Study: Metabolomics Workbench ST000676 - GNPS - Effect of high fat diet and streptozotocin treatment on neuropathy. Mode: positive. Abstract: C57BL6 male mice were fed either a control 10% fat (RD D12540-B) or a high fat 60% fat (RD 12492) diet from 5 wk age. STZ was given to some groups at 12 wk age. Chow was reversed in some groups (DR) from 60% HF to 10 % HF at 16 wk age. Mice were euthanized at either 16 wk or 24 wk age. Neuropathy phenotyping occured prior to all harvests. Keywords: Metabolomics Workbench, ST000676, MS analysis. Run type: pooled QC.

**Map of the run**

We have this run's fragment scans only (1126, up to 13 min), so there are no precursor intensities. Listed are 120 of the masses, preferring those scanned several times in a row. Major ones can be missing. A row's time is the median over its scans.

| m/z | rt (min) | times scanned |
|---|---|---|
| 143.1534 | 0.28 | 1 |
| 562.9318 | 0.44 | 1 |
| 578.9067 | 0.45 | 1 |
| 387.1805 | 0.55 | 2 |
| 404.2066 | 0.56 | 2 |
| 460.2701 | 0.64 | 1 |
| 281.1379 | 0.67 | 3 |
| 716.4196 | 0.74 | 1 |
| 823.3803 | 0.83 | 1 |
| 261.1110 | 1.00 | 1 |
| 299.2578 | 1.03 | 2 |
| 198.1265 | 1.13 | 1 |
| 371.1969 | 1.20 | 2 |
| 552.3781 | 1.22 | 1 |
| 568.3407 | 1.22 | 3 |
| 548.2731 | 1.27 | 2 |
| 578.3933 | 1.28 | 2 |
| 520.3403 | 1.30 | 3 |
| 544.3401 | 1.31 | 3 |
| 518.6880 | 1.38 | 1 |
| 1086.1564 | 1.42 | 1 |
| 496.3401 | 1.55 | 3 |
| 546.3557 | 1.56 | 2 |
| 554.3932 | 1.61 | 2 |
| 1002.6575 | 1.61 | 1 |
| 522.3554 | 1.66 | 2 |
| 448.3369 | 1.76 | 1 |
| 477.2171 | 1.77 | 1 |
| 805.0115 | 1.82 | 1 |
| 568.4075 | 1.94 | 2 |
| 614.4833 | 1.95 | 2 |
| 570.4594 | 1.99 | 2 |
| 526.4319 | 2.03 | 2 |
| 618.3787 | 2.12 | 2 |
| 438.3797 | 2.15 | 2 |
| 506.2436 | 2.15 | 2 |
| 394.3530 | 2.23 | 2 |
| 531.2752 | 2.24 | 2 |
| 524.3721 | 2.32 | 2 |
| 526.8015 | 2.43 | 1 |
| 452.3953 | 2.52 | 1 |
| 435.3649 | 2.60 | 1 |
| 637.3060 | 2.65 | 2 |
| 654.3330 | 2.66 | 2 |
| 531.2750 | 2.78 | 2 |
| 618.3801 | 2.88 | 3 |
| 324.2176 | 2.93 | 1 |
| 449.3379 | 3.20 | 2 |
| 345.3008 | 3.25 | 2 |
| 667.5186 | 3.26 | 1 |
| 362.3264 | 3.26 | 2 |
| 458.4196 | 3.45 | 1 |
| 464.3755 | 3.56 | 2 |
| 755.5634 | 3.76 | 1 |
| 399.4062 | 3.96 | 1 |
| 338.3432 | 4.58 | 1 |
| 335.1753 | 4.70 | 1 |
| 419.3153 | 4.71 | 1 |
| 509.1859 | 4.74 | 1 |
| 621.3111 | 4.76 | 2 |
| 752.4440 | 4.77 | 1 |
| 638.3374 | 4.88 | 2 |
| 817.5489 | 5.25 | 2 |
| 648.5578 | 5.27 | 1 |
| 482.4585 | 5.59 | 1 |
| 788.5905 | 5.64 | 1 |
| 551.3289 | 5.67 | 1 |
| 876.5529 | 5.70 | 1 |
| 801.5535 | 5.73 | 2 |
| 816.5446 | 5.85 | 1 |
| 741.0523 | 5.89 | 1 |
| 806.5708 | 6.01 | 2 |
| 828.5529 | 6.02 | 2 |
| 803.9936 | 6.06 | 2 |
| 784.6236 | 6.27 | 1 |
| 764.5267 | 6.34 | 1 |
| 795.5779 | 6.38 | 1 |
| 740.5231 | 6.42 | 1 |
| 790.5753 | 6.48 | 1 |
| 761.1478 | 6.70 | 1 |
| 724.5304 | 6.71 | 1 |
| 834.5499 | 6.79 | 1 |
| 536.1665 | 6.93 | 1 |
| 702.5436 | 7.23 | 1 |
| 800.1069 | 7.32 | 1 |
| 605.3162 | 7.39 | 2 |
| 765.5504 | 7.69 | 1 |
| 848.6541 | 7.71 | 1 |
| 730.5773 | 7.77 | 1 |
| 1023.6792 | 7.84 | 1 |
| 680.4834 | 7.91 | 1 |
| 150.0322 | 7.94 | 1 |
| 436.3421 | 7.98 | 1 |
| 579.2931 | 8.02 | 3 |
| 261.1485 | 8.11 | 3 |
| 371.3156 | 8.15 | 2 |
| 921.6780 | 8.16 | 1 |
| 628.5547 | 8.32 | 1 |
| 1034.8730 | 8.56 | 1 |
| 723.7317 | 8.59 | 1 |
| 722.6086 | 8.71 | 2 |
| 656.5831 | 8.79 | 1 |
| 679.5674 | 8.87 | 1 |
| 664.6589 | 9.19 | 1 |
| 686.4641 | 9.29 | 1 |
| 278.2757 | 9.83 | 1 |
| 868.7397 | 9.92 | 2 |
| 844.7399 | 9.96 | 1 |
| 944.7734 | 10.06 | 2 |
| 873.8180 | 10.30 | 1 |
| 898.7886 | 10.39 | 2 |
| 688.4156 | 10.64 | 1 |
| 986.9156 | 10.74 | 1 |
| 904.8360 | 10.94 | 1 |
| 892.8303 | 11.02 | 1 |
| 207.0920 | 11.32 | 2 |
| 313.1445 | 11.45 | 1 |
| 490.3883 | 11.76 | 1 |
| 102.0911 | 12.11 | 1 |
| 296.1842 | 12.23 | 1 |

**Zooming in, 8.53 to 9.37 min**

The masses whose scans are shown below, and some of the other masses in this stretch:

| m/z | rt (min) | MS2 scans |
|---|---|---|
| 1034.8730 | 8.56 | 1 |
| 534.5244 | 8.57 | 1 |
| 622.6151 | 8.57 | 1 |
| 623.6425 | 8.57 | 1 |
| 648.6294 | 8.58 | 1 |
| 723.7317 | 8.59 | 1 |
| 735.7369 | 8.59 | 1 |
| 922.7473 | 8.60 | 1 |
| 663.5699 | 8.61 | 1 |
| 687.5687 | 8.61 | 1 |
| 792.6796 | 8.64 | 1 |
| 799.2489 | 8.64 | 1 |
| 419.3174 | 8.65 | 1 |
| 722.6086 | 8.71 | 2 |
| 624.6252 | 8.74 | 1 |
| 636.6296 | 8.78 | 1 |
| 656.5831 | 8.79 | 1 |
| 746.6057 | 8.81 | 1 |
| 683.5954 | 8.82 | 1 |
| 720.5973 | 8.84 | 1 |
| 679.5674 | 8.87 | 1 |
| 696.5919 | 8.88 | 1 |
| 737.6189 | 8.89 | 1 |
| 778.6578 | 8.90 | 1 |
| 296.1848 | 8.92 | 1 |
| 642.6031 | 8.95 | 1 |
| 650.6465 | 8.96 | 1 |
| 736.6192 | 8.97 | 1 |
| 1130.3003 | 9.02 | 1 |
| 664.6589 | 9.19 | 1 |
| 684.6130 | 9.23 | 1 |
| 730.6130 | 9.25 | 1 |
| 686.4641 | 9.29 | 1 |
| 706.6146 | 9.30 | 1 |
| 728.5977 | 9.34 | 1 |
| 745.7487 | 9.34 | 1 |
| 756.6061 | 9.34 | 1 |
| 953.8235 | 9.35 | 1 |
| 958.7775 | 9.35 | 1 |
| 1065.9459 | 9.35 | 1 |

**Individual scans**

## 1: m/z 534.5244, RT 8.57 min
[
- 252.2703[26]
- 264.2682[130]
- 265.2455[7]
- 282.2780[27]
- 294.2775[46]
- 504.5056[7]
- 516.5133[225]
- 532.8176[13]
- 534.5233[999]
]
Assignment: Cer 18:1;O2/17:0, C35H69NO3, [M+H-H2O]+; ceramide by its class-specific fragments.
Assigned peaks: m/z 264.2682 C18H34N+ | m/z 282.2780 C18H36NO+ | m/z 294.2775 C19H36NO+ | m/z 516.5133 C35H66NO+ | m/z 534.5233 C35H68NO2+ (precursor)

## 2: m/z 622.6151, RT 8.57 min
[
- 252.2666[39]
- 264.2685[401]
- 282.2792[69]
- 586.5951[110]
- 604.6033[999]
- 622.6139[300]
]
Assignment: Level 3: Cer 18:1;O2/22:0 | C40H79NO3 | [M+H]+.
Assigned peaks: m/z 264.2685 C18H34N+ | m/z 282.2792 C18H36NO+ | m/z 586.5951 C40H76NO+ | m/z 604.6033 C40H78NO2+ | m/z 622.6139 C40H80NO3+ (precursor)

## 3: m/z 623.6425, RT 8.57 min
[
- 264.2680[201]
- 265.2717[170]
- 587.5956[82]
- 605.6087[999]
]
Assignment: Ranked ion formulas (unconfirmed): C40H83N2O2+, score 0.21.

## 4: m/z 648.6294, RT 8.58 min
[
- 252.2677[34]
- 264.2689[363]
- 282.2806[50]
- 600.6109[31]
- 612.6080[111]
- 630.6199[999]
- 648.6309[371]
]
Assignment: Lipid: Cer 18:1;O2/24:1 (C42H81NO3, [M+H]+).
Assigned peaks: m/z 264.2689 C18H34N+ | m/z 612.6080 C42H78NO+ | m/z 630.6199 C42H80NO2+ | m/z 648.6309 C42H82NO3+ (precursor)

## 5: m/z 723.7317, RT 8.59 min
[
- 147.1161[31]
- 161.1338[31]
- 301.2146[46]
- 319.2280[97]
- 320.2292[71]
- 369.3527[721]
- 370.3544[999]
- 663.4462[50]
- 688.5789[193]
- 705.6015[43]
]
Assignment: Ranked ion formulas (unconfirmed): C46H95N2O3+, score 0.27.

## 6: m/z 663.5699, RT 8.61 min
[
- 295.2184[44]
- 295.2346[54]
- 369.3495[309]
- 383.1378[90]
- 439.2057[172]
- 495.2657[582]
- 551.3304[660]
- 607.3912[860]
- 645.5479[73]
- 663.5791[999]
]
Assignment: Composition C45H75O3+; not identified further. This scan alone may not settle the call.

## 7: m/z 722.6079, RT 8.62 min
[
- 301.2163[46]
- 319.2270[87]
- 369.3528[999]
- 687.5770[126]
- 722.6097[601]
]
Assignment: Lipid CE 20:4;O2 (C47H76O4, [M+NH4]+); chains and positions are not fixed. Confidence 0.93.
Assigned peaks: m/z 301.2163 C20H29O2+ | m/z 319.2270 C20H31O3+ | m/z 369.3528 C27H45+ | m/z 722.6097 C47H80NO4+ (precursor)

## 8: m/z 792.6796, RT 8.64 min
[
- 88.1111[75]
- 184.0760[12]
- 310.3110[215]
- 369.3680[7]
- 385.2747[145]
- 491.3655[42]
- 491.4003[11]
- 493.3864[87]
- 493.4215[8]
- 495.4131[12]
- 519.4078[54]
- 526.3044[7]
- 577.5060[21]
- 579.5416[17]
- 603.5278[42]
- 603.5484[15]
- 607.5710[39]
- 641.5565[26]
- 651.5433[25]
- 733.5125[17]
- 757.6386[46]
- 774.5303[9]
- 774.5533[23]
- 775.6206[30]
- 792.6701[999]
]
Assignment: Losses from the precursor: H2O + NH3 to 757.6386. Low-mass fragments fit 88.1111 C5H14N+.

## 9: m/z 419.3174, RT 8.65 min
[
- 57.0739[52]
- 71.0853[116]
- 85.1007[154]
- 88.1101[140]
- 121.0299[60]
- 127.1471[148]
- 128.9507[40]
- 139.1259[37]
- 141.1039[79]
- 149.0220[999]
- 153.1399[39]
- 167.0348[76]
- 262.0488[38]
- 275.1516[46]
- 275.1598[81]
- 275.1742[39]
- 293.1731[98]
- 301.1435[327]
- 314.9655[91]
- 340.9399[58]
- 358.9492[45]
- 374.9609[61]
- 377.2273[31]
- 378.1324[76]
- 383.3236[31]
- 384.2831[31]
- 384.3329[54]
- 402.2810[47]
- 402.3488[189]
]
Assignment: C26H43O4+; most likely C26H42O4 as [M+H]+. No structure assigned. Confidence 0.90. Likely class: Benzene and substituted derivatives.
Structure candidates for C26H42O4 [M+H]+, most likely first: Diisononyl phthalate, CC(C)CCCCCCOC(=O)c1ccccc1C(=O)OCCCCCCC(C)C: 28% | bis(4,5-dimethylheptyl) benzene-1,2-dicarboxylate, CCC(C)C(C)CCCOC(=O)c1ccccc1C(=O)OCCCC(C)C(C)CC: 5% | Octyl decyl phthalate, CCCCCCCCCCOC(=O)c1ccccc1C(=O)OCCCCCCCC: 4% | Dinonyl phthalate, CCCCCCCCCOC(=O)c1ccccc1C(=O)OCCCCCCCCC: 4% | bis(4,5,5-trimethylhexyl) benzene-1,2-dicarboxylate, CC(CCCOC(=O)c1ccccc1C(=O)OCCCC(C)C(C)(C)C)C(C)(C)C: 3% | other: 56%
Assigned peaks: m/z 71.0853 C5H11+ | m/z 85.1007 C6H13+ | m/z 127.1471 C9H19+ | m/z 149.0220 C8H5O3+ | m/z 293.1731 C17H25O4+

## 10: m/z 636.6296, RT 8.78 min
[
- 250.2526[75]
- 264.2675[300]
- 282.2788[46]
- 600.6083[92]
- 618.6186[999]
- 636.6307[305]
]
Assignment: ceramide; Cer 18:1;O2/23:0; C41H81NO3; [M+H]+.
Assigned peaks: m/z 250.2526 C17H32N+ | m/z 264.2675 C18H34N+ | m/z 282.2788 C18H36NO+ | m/z 600.6083 C41H78NO+ | m/z 618.6186 C41H80NO2+ | m/z 636.6307 C41H82NO3+ (precursor)

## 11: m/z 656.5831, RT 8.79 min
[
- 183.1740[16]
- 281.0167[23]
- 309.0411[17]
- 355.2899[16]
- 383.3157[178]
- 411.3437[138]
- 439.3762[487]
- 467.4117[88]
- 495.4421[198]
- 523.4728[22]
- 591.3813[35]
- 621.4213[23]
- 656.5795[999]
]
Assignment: Lipid: TG 36:0 (C39H74O6, [M+NH4]+).
Assigned peaks: m/z 383.3157 C23H43O4+ | m/z 411.3437 C25H47O4+ | m/z 439.3762 C27H51O4+ | m/z 467.4117 C29H55O4+ | m/z 495.4421 C31H59O4+ | m/z 523.4728 C33H63O4+ | m/z 656.5795 C39H78NO6+ (precursor)

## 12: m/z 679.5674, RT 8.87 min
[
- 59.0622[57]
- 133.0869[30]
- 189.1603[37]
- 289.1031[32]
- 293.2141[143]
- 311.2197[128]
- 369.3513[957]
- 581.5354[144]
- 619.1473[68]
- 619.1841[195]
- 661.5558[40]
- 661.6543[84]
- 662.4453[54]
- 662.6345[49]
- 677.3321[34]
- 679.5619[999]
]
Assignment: Composition C45H75O4+; not identified further. This ion alone may not settle the call. Confidence 0.94.
Assigned peaks: m/z 311.2197 C18H31O4+ | m/z 369.3513 C27H45+ | m/z 661.5558 C45H73O3+ | m/z 679.5619 C45H75O4+ (precursor)

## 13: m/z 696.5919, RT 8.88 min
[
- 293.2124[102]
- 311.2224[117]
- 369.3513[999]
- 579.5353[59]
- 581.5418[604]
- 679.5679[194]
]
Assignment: C45H78NO4+; most likely C45H74O4 as [M+NH4]+. No structure assigned. Confidence 0.95. Likely class: Steroids and steroid derivatives.
Assigned peaks: m/z 293.2124 C18H29O3+ | m/z 311.2224 C18H31O4+ | m/z 369.3513 C27H45+ | m/z 579.5353 C37H71O4+ | m/z 679.5679 C45H75O4+

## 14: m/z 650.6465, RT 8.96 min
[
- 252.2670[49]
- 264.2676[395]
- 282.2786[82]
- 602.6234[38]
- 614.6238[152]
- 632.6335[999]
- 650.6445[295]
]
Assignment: [M+H]+ of Cer 18:1;O2/24:0, C42H83NO3 (rule-based lipid annotation).
Assigned peaks: m/z 252.2670 C17H34N+ | m/z 264.2676 C18H34N+ | m/z 282.2786 C18H36NO+ | m/z 614.6238 C42H80NO+ | m/z 632.6335 C42H82NO2+ | m/z 650.6445 C42H84NO3+ (precursor)

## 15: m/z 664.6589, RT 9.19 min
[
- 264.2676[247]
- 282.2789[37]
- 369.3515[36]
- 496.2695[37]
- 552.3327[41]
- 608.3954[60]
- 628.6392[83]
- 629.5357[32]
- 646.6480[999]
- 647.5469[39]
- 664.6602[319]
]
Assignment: C43H86NO3+; most likely C43H85NO3 as [M+H]+. No structure assigned. Confidence 0.95. Likely class: Sphingolipids.
Assigned peaks: m/z 264.2676 C18H34N+ | m/z 628.6392 C43H82NO+ | m/z 646.6480 C43H84NO2+ | m/z 664.6602 C43H86NO3+ (precursor)

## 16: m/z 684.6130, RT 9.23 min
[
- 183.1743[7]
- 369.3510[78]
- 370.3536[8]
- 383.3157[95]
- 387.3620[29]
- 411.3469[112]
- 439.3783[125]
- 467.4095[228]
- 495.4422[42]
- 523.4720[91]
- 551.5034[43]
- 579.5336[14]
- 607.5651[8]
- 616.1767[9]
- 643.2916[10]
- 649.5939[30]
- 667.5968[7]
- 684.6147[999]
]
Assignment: Lipid: TG 38:0 (C41H78O6, [M+NH4]+).
Assigned peaks: m/z 369.3510 C27H45+ | m/z 383.3157 C23H43O4+ | m/z 411.3469 C25H47O4+ | m/z 439.3783 C27H51O4+ | m/z 467.4095 C29H55O4+ | m/z 495.4422 C31H59O4+ | m/z 523.4720 C33H63O4+ | m/z 551.5034 C35H67O4+ | m/z 579.5336 C37H71O4+ | m/z 684.6147 C41H82NO6+ (precursor)

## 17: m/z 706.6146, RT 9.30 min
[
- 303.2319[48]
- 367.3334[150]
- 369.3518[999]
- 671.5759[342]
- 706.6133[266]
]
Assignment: Lipid CE 20:4;O (C47H76O3, [M+NH4]+); chains and positions are not fixed. Confidence 0.99.
Assigned peaks: m/z 303.2319 C20H31O2+ | m/z 367.3334 C27H43+ | m/z 369.3518 C27H45+ | m/z 671.5759 C47H75O2+ | m/z 706.6133 C47H80NO3+ (precursor)

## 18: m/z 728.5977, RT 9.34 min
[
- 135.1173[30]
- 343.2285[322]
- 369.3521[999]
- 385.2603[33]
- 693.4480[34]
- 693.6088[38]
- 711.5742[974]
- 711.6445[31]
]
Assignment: Composition C47H79NNaO3+; not identified further. This ion alone may not settle the call. Confidence 0.97.
Assigned peaks: m/z 369.3521 C27H45+

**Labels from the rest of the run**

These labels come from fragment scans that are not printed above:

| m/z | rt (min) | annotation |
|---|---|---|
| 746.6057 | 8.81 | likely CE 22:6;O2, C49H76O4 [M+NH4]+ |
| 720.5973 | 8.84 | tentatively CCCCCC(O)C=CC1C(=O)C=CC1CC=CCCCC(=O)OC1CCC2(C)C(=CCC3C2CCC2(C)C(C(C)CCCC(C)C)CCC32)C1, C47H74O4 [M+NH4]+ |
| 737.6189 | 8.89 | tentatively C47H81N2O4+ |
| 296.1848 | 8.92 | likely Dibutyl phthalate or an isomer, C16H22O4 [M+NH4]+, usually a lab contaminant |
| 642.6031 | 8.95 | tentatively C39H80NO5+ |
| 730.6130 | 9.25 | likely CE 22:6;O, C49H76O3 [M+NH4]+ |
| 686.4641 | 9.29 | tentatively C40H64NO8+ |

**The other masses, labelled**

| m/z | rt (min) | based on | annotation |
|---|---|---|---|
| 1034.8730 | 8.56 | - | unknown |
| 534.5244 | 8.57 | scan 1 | Cer 18:1;O2/17:0, C35H69NO3 [M+H-H2O]+ |
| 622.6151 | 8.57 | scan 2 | Cer 18:1;O2/22:0, C40H79NO3 [M+H]+ |
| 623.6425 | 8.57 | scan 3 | unknown |
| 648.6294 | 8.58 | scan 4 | Cer 18:1;O2/24:1, C42H81NO3 [M+H]+ |
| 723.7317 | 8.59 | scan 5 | unknown |
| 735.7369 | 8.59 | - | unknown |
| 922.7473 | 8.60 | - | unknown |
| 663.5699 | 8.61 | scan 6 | probably C45H75O3+ |
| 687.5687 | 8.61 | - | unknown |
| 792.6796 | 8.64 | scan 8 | unknown |
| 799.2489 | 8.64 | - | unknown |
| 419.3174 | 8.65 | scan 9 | probably C26H42O4 [M+H]+ |
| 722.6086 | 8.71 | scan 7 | CE 20:4;O2, C47H76O4 [M+NH4]+ |
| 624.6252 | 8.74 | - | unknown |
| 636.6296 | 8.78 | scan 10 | Cer 18:1;O2/23:0, C41H81NO3 [M+H]+ |
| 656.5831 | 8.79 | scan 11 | TG 36:0, C39H74O6 [M+NH4]+ |
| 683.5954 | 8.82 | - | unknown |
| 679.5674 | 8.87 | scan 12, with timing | probably [M+H]+ of the molecule that gives 696.5919 (C45H74O4) |
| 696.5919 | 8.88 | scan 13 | probably C45H74O4 [M+NH4]+ |
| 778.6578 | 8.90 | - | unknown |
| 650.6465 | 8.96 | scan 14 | Cer 18:1;O2/24:0, C42H83NO3 [M+H]+ |
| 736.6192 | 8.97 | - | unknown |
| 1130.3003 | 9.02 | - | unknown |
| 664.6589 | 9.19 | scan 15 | probably C43H85NO3 [M+H]+ |
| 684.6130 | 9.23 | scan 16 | TG 38:0, C41H78O6 [M+NH4]+ |
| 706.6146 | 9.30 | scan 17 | CE 20:4;O, C47H76O3 [M+NH4]+ |
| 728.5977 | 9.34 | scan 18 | probably C47H79NNaO3+ |
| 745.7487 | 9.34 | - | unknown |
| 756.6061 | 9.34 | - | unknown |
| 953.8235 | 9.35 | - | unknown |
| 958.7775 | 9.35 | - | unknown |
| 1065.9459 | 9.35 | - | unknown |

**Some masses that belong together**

- At 8.88 min, 2 masses probably come from one molecule, C45H74O4: 696.5919 [M+NH4]+ and 679.5674 [M+H]+.